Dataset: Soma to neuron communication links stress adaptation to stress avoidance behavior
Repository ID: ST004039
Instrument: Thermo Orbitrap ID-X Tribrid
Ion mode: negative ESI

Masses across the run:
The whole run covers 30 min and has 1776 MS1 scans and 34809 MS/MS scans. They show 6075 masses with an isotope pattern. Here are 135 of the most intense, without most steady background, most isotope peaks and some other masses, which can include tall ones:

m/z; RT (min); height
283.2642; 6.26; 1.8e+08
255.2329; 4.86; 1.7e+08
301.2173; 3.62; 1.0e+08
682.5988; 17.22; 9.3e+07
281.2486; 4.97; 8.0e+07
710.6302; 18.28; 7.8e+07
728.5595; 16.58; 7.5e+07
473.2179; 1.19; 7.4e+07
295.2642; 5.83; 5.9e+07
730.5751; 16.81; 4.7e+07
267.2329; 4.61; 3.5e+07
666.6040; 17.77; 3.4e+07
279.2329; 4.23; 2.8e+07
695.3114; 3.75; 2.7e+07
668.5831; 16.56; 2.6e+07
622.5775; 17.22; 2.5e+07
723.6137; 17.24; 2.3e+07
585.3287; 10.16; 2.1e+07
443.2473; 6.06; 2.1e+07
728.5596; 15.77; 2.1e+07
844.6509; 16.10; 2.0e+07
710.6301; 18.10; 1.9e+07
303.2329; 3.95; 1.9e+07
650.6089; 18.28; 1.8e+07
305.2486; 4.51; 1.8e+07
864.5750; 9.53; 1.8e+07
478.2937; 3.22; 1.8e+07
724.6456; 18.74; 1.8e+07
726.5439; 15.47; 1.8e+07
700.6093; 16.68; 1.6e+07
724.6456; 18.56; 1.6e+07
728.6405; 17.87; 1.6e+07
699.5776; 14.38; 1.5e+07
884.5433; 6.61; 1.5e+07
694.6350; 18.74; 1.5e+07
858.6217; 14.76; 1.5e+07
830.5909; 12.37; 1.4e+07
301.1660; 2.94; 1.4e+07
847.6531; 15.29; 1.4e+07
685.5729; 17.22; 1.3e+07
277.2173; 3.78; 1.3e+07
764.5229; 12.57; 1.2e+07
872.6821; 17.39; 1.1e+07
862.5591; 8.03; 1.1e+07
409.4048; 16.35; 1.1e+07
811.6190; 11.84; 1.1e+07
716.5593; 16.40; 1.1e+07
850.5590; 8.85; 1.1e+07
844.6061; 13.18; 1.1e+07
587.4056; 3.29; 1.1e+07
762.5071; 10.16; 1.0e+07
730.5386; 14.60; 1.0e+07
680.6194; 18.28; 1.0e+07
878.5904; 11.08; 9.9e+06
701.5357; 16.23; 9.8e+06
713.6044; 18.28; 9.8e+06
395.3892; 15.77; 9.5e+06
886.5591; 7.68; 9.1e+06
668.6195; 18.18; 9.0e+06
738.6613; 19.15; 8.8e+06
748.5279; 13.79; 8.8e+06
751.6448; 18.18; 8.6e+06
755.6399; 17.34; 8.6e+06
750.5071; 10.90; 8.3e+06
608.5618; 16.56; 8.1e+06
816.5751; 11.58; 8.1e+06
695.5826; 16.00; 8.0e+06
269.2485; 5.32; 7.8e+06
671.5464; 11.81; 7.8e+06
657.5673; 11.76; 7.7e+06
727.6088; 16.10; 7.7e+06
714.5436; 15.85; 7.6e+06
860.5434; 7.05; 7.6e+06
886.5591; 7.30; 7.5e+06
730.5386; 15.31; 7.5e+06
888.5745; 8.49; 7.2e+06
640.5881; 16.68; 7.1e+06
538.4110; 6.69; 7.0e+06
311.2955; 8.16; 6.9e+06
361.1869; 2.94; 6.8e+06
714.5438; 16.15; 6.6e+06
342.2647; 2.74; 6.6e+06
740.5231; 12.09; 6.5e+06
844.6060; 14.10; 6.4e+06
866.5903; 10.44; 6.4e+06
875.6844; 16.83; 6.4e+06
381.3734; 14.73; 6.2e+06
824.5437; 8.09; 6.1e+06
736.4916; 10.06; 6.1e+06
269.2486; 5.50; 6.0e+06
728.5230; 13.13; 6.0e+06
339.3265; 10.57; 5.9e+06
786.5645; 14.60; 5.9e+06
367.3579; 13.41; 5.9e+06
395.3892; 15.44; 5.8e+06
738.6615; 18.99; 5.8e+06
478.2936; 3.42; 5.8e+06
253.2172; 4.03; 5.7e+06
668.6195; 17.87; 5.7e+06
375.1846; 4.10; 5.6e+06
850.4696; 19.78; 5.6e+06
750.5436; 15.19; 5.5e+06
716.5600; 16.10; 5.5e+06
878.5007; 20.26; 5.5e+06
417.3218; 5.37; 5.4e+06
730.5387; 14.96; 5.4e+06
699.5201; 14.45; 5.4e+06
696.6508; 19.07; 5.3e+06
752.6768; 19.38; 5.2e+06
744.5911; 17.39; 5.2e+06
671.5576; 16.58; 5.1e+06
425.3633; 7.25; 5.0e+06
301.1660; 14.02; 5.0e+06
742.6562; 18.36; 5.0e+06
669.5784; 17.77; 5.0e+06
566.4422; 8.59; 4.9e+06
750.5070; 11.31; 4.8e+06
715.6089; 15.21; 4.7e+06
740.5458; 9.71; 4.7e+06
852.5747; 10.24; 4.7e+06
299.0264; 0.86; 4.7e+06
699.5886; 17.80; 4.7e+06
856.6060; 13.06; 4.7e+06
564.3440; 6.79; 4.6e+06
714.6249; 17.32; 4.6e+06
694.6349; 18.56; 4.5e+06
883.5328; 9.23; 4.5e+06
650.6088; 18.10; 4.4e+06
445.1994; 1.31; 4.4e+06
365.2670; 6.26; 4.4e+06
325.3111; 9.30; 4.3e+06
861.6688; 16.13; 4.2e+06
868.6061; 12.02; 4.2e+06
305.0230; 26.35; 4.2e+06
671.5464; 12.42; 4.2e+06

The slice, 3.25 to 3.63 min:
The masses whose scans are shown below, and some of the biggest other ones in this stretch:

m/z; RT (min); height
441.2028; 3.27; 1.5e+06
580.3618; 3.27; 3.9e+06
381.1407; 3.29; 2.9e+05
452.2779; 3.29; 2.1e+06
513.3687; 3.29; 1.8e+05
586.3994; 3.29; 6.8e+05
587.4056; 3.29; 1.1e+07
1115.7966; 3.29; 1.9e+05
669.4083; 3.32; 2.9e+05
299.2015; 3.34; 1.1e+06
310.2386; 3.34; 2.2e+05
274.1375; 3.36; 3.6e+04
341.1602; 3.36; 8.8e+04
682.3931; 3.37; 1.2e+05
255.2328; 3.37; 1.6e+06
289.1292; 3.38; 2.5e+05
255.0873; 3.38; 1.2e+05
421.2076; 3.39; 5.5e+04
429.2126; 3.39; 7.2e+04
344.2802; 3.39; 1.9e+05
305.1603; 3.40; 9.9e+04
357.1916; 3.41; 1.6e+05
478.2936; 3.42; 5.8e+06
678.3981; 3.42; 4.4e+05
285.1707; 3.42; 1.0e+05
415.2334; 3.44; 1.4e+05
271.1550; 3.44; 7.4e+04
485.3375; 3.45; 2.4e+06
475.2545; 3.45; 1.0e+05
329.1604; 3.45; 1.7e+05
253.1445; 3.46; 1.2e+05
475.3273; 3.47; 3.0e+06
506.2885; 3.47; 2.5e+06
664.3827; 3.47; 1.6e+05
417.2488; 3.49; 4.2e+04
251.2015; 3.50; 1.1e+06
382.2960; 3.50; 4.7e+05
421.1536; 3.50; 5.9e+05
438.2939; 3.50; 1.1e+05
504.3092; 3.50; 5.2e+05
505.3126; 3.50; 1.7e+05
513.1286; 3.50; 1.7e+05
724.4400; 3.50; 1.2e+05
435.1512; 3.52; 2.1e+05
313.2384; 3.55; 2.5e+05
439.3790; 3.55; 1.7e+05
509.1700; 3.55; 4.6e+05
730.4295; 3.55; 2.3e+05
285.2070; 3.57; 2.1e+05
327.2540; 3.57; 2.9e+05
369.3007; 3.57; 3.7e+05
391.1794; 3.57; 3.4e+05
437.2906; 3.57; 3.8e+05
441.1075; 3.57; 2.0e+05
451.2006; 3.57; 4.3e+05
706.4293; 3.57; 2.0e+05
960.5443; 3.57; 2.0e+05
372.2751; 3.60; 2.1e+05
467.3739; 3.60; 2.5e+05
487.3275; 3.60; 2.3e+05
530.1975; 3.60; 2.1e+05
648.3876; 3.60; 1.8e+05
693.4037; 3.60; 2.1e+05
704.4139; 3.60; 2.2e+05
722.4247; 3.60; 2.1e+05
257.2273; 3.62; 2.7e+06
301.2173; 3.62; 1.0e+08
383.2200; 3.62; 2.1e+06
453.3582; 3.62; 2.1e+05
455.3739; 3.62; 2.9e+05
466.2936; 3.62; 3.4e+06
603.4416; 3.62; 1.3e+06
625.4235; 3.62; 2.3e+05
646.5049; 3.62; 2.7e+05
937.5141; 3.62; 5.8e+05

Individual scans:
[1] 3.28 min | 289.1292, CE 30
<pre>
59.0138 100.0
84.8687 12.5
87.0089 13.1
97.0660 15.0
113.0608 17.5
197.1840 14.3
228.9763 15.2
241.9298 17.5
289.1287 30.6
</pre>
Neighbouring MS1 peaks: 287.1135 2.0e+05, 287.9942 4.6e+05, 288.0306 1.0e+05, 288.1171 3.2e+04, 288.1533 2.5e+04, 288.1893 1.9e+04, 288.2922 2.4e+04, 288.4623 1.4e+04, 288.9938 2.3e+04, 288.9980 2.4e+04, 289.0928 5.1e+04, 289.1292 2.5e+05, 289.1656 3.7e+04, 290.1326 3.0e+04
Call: Ion formula probably C13H21O7-. Estimated probability 0.80.
Assigned peaks:
  59.0138 = C2H3O2-
  87.0089 = C3H3O3-
  97.0660 = C6H9O-
  113.0608 = C6H9O2-
  289.1287 = C13H21O7- precursor

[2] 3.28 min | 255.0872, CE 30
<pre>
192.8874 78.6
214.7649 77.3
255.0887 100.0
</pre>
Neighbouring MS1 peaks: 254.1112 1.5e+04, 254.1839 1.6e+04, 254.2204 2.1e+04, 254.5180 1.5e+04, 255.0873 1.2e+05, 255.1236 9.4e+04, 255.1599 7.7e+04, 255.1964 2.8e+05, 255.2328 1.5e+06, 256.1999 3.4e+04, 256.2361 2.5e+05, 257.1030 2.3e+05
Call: Composition C12H15O6-; not identified further. A better scan would help confirm this. The spectrum may be mixed.

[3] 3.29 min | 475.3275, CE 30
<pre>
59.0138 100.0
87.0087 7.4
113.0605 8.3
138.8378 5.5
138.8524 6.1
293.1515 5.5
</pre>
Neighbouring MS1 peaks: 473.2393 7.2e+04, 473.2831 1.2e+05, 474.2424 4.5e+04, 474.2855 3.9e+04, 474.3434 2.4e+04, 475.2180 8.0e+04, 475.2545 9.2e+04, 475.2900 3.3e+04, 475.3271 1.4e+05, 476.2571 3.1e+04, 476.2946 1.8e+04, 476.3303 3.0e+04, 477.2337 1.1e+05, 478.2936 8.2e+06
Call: Ion formula probably C25H47O8-. A better scan would help confirm this. Estimated probability 0.85. The spectrum may be mixed.
Assigned peaks:
  59.0138 = C2H3O2-
  87.0087 = C3H3O3-
  113.0605 = C6H9O2-

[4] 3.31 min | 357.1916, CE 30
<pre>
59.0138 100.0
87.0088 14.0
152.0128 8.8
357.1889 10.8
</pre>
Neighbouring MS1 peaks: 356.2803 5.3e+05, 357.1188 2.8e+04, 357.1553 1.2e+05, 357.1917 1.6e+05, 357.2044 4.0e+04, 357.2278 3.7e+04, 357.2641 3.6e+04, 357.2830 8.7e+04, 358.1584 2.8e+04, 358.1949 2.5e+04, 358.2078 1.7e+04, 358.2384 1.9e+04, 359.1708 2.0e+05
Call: Ion formula probably C18H29O7-. Estimated probability 0.86. The spectrum may be mixed.
Assigned peaks:
  59.0138 = C2H3O2-
  87.0088 = C3H3O3-
  357.1889 = C18H29O7- precursor

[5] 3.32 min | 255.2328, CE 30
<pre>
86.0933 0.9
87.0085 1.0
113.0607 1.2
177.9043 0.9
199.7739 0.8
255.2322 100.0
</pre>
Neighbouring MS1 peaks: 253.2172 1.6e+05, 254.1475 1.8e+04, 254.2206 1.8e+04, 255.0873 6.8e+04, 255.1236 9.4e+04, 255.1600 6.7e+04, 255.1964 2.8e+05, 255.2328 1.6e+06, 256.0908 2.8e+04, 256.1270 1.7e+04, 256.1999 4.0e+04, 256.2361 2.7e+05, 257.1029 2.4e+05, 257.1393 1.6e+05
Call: Ion formula probably C16H31O2-. A better scan would help confirm this.

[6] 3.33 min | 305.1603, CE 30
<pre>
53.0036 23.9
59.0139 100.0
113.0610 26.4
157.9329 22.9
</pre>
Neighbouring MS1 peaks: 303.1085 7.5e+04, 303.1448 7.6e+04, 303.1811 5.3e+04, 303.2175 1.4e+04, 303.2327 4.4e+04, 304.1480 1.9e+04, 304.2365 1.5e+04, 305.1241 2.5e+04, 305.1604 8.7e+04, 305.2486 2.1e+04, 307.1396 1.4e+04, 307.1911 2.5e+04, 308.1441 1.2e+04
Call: Ion formula probably C14H25O7-. Estimated probability 0.80.
Assigned peaks:
  53.0036 = C3HO-
  59.0139 = C2H3O2-
  113.0610 = C6H9O2-

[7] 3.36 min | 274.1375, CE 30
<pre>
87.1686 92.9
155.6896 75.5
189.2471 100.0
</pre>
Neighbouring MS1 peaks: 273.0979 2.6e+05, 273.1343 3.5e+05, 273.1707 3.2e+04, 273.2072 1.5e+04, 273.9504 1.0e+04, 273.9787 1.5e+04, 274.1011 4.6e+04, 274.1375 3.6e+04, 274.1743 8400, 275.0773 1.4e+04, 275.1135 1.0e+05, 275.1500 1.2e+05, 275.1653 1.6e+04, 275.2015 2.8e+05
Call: Composition C13H21O6-; not identified further. The selected precursor is its M+1 isotope peak. The spectrum may be mixed.

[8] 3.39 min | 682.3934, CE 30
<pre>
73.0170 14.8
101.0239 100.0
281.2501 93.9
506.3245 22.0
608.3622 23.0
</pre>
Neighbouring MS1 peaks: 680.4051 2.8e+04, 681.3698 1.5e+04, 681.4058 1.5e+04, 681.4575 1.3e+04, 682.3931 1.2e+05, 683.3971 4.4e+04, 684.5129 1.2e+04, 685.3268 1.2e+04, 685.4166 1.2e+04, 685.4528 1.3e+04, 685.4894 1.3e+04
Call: Ion formula probably C32H61NO12P-. This ion alone may not settle the call. Estimated probability 0.51.
Assigned peaks:
  101.0239 = C4H5O3-
  506.3245 = C25H49NO7P-

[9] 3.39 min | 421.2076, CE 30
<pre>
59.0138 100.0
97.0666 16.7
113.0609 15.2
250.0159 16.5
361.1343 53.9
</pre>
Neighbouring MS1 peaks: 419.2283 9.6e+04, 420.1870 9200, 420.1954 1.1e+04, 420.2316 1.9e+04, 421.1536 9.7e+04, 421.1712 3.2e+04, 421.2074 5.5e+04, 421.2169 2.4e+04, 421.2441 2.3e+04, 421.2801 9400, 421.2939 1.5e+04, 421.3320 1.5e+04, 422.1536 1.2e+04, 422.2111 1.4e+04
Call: Ion formula probably C19H33O10-. A better scan would help confirm this. Estimated probability 0.84. The spectrum may be mixed.
Assigned peaks:
  59.0138 = C2H3O2-
  97.0666 = C6H9O-
  113.0609 = C6H9O2-

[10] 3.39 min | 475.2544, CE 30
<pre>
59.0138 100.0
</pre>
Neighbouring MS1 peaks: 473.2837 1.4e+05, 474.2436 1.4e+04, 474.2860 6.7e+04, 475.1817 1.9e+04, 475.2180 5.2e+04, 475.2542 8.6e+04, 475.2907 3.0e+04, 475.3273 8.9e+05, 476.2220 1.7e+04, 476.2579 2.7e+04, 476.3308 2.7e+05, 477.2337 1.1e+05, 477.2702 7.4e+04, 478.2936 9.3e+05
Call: Composition C23H39O10-; not identified further. A better scan would help confirm this. Estimated probability 0.94. The spectrum may be mixed.
Assigned peaks:
  59.0138 = C2H3O2-

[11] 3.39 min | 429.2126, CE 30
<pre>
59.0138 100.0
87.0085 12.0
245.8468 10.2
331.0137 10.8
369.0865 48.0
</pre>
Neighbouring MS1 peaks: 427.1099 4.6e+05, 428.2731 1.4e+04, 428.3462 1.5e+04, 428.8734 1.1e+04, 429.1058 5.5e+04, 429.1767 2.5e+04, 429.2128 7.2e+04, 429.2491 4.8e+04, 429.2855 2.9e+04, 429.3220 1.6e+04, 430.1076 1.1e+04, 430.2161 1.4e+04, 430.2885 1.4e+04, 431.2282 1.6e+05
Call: Ion formula probably C21H33O9-. Estimated probability 0.64. The spectrum may be mixed.
Assigned peaks:
  59.0138 = C2H3O2-
  87.0085 = C3H3O3-

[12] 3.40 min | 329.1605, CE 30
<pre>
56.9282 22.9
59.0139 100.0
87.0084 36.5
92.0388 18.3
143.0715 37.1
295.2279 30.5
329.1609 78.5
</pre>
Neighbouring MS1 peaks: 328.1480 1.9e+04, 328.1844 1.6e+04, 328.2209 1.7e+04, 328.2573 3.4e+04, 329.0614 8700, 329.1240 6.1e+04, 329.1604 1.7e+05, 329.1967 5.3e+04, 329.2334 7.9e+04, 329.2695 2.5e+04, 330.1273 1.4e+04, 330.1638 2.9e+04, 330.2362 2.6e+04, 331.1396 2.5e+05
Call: Ion formula probably C16H25O7-. A better scan would help confirm this. Estimated probability 0.83. The spectrum may be mixed.
Assigned peaks:
  59.0139 = C2H3O2-
  87.0084 = C3H3O3-
  143.0715 = C7H11O3-
  329.1609 = C16H25O7- precursor

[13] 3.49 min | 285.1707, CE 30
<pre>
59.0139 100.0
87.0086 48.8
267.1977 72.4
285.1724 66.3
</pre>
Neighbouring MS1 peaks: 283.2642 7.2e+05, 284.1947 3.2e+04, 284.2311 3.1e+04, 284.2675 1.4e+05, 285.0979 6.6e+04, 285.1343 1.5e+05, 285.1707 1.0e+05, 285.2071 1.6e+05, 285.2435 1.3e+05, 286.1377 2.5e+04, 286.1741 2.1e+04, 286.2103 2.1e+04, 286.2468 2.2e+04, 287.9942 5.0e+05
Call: Ion formula probably C15H25O5-. Estimated probability 0.62. The spectrum may be mixed.
Assigned peaks:
  59.0139 = C2H3O2-
  87.0086 = C3H3O3-
  285.1724 = C15H25O5- precursor

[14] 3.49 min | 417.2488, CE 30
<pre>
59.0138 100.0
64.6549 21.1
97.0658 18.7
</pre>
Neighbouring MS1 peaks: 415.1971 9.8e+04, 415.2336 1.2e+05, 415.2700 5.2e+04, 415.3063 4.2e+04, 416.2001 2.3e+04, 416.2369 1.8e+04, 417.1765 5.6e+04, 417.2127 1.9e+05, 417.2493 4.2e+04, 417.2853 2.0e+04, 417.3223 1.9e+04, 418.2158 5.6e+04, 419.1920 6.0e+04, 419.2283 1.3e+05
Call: Ion formula probably C21H37O8-. Estimated probability 0.82. The spectrum may be mixed.
Assigned peaks:
  59.0138 = C2H3O2-
  97.0658 = C6H9O-

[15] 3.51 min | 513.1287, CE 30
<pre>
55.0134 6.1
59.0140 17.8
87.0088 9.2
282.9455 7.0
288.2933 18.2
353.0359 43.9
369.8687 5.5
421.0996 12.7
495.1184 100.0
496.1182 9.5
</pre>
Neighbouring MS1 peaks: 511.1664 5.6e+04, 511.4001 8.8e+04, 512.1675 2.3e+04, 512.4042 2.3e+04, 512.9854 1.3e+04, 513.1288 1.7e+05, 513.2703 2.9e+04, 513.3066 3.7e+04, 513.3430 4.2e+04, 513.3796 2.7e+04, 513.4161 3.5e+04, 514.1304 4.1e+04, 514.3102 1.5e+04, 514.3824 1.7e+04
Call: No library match. No confident formula. Precursor loses H2O to 495.1184. The spectrum may be mixed.

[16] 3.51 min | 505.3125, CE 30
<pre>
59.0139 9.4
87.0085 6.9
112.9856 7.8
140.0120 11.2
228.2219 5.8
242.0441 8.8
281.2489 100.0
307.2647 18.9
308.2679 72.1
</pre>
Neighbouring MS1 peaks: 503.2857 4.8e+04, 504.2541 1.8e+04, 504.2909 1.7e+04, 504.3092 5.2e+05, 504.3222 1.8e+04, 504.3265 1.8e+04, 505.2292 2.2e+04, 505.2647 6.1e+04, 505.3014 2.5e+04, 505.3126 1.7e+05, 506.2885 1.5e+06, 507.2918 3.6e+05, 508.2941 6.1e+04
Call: Tentatively the lipid LPE 20:2 (C25H48NO7P, [M-H]-). The selected precursor is its M+1 isotope peak. Estimated probability 0.67.

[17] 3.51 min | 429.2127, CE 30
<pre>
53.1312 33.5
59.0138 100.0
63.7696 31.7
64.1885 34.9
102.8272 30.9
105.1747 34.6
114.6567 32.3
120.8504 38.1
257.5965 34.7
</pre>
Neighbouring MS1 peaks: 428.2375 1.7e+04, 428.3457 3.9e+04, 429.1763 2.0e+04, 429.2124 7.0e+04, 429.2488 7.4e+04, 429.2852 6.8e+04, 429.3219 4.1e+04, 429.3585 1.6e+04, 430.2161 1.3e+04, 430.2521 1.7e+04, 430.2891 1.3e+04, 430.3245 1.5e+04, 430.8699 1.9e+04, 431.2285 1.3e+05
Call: Ion formula probably C21H33O9-. A better scan would help confirm this. Much of the strong signal is not assigned to this ion. The spectrum may be mixed.

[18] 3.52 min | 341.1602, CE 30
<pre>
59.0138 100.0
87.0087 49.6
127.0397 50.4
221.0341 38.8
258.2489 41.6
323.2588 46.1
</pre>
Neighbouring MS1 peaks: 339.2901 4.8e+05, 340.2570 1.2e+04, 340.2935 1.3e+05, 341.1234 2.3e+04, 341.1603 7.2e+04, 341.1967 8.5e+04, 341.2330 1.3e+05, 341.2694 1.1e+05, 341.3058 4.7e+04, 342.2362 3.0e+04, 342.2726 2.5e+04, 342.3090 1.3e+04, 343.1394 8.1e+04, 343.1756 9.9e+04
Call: Ion formula probably C17H25O7-. Estimated probability 0.77. The spectrum may be mixed.
Assigned peaks:
  59.0138 = C2H3O2-
  87.0087 = C3H3O3-
  127.0397 = C6H7O3-

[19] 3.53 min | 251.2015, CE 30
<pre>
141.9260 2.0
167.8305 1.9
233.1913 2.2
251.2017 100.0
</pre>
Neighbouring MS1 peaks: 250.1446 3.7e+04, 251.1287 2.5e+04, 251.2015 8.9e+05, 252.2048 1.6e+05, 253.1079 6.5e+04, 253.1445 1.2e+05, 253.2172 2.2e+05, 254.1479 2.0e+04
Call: Likely formula C16H28O2 ([M-H]-, ion C16H27O2-).

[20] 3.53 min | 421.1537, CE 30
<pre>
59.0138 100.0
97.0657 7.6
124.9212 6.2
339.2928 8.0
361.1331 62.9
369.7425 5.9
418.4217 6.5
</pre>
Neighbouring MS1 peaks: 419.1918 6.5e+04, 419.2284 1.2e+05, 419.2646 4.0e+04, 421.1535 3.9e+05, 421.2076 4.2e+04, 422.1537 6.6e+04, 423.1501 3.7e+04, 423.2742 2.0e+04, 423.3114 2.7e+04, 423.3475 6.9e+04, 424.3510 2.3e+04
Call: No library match. Tentative formulas, best first: C18H29O9S-, score 0.82. Top candidate: [M-H]- of C18H30O9S. If C18H29O9S-: peaks explained: 361.1331 C16H25O7S-, 97.0657 C6H9O-, 59.0138 C2H3O2-. Precursor loses C2H4O2 to 361.1331.

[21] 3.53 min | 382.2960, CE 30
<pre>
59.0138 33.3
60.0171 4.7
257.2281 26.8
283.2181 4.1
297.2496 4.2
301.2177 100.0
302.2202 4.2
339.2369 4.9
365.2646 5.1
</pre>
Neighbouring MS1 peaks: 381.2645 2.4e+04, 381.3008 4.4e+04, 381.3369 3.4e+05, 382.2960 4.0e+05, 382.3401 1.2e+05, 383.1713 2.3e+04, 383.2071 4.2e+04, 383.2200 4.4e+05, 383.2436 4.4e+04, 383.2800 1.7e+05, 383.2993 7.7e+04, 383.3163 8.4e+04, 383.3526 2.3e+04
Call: Composition C22H40NO4-; not identified further. A better scan would help confirm this. Estimated probability 0.95.
Assigned peaks:
  59.0138 = C2H3O2-
  257.2281 = C19H29-
  301.2177 = C20H29O2-

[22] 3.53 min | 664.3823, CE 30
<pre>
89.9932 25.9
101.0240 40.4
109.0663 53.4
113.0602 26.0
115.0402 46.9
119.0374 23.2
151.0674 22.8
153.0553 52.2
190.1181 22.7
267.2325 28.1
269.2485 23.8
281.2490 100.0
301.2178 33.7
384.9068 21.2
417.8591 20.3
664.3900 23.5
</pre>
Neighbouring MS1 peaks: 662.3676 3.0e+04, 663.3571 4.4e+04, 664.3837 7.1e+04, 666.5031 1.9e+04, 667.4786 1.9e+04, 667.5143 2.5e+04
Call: Tentatively the lipid PC 24:2;O3 (C32H60NO11P, [M-H]-). A better scan would help confirm this. Estimated probability 0.68.
Assigned peaks:
  101.0240 = C4H5O3-
  109.0663 = C7H9O-
  113.0602 = C6H9O2-
  115.0402 = C5H7O3-
  119.0374 = C7H5NO-•
  153.0553 = C8H9O3-
  267.2325 = C17H31O2-
  269.2485 = C17H33O2-
  281.2490 = C18H33O2-
  301.2178 = C20H29O2-
  664.3900 = C32H59NO11P- precursor

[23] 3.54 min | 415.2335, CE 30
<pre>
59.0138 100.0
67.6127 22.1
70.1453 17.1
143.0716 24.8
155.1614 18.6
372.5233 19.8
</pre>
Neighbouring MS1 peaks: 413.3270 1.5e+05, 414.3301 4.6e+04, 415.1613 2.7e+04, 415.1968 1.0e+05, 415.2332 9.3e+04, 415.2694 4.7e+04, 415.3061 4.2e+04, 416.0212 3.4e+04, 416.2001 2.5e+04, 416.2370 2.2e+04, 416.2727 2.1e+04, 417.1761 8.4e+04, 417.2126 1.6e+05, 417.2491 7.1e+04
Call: Ion formula probably C21H35O8-. Estimated probability 0.73. The spectrum may be mixed.
Assigned peaks:
  59.0138 = C2H3O2-
  143.0716 = C7H11O3-

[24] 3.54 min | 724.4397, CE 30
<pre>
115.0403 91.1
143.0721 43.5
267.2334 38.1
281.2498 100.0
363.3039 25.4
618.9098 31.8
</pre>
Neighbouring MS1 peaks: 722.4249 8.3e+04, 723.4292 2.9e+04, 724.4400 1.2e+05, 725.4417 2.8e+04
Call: Ion formula probably C35H67NO12P-. This ion alone may not settle the call. Estimated probability 0.70.
Assigned peaks:
  115.0403 = C5H7O3-
  143.0721 = C7H11O3-
  267.2334 = C17H31O2-
  363.3039 = C20H44O3P-

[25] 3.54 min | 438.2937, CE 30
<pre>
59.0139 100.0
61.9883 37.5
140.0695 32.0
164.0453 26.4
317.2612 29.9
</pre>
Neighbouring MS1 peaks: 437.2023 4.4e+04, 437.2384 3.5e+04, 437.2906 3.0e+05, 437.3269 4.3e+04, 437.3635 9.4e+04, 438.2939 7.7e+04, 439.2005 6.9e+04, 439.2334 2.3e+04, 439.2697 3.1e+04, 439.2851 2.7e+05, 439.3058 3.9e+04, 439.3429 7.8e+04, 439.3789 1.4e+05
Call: Ion formula probably C25H41O6-. The selected precursor is its M+1 isotope peak.

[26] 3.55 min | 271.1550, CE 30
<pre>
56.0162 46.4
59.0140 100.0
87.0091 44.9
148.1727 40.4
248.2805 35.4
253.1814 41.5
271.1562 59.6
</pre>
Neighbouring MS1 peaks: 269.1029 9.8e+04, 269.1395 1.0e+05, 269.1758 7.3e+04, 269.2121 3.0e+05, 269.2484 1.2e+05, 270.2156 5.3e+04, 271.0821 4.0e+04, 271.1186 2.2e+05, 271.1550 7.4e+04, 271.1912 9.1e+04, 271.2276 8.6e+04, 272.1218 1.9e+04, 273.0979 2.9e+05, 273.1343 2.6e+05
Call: Ion formula probably C14H23O5-. A better scan would help confirm this. The spectrum may be mixed.

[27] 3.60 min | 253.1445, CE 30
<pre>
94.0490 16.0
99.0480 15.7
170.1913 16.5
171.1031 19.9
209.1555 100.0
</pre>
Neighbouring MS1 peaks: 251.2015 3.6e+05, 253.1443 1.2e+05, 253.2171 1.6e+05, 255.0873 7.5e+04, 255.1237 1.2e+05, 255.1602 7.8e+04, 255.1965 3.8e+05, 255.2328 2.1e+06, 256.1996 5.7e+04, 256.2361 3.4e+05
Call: Ion formula probably C14H21O4-. Estimated probability 0.90. The spectrum may be mixed.
Assigned peaks:
  171.1031 = C9H15O3- loss of C5H6O
  209.1555 = C13H21O2- loss of CO2

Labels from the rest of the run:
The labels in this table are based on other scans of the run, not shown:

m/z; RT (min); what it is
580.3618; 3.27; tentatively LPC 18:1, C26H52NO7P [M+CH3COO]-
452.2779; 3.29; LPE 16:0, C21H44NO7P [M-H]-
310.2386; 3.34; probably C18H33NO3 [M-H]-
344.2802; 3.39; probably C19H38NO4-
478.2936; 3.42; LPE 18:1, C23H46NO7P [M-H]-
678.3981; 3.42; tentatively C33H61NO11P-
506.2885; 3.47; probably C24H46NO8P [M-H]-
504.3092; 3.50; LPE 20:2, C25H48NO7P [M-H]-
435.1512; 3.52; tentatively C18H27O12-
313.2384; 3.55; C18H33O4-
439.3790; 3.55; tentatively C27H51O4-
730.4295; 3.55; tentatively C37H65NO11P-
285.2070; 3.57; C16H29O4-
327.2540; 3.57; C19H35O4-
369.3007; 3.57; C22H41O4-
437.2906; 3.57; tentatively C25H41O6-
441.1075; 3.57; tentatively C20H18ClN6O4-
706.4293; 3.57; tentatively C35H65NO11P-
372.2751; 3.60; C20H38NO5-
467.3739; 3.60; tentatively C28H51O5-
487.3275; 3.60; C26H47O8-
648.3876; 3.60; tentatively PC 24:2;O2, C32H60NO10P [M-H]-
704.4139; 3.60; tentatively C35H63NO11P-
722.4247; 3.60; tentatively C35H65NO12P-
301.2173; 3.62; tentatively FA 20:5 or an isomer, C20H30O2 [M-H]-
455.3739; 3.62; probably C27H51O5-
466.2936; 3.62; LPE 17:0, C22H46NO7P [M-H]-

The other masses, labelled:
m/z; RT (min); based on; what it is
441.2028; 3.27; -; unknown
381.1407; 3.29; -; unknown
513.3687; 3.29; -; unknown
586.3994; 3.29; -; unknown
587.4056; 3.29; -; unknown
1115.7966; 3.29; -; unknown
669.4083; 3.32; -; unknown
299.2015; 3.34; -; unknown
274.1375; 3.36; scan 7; perhaps an isotope peak of C13H21O6-
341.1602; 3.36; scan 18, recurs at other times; tentatively C17H25O7- (the spectrum may be mixed) (perhaps background, or a peak's tail)
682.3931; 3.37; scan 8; tentatively C32H61NO12P-
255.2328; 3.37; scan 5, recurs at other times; tentatively C16H31O2- (perhaps background, or a peak's tail)
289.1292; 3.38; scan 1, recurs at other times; tentatively C13H21O7- (perhaps background, or a peak's tail)
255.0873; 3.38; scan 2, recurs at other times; probably C12H15O6- (the spectrum may be mixed) (perhaps background, or a peak's tail)
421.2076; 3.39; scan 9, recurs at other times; tentatively C19H33O10- (the spectrum may be mixed) (perhaps background, or a peak's tail)
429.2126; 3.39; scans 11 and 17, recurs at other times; tentatively C21H33O9- (the spectrum may be mixed) (perhaps background, or a peak's tail)
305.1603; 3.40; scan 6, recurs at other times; tentatively C14H25O7- (perhaps background, or a peak's tail)
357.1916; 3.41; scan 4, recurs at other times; tentatively C18H29O7- (the spectrum may be mixed) (perhaps background, or a peak's tail)
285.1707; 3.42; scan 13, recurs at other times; tentatively C15H25O5- (the spectrum may be mixed) (perhaps background, or a peak's tail)
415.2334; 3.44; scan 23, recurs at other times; tentatively C21H35O8- (the spectrum may be mixed) (perhaps background, or a peak's tail)
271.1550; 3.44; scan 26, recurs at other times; tentatively C14H23O5- (the spectrum may be mixed) (perhaps background, or a peak's tail)
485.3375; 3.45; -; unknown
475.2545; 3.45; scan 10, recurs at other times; probably C23H39O10- (the spectrum may be mixed) (perhaps background, or a peak's tail)
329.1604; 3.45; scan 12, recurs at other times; tentatively C16H25O7- (the spectrum may be mixed) (perhaps background, or a peak's tail)
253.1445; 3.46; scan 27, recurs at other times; tentatively C14H21O4- (the spectrum may be mixed) (perhaps background, or a peak's tail)
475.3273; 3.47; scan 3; tentatively C25H47O8- (the spectrum may be mixed)
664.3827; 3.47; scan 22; tentatively PC 24:2;O3, C32H60NO11P [M-H]-
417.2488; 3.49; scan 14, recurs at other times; tentatively C21H37O8- (the spectrum may be mixed) (perhaps background, or a peak's tail)
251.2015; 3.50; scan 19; probably C16H28O2 [M-H]-
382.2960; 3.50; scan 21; probably C22H40NO4-
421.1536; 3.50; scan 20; unknown
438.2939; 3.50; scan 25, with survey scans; probably an isotope peak of 437.2906
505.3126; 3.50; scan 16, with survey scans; probably an isotope peak of 504.3092
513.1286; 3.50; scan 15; unknown
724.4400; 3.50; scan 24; tentatively C35H67NO12P-
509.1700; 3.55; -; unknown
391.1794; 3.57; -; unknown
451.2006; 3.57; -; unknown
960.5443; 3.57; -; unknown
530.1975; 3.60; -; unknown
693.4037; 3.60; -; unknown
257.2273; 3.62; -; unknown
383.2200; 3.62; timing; probably [M-H+CH3COONa]- of the molecule that gives 301.2173 (tentatively FA 20:5 or an isomer)
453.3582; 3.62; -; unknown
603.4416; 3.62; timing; probably [2M-H]- of the molecule that gives 301.2173 (tentatively FA 20:5 or an isomer)
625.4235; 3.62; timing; probably [2M+Na-2H]- of the molecule that gives 301.2173 (tentatively FA 20:5 or an isomer)
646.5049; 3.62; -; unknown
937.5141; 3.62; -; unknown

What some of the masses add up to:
- At 3.62 min, 4 masses probably come from one molecule, tentatively FA 20:5 or an isomer (C20H30O2): 301.2173 [M-H]-, 383.2200 [M-H+CH3COONa]-, 603.4416 [2M-H]- and 625.4235 [2M+Na-2H]-.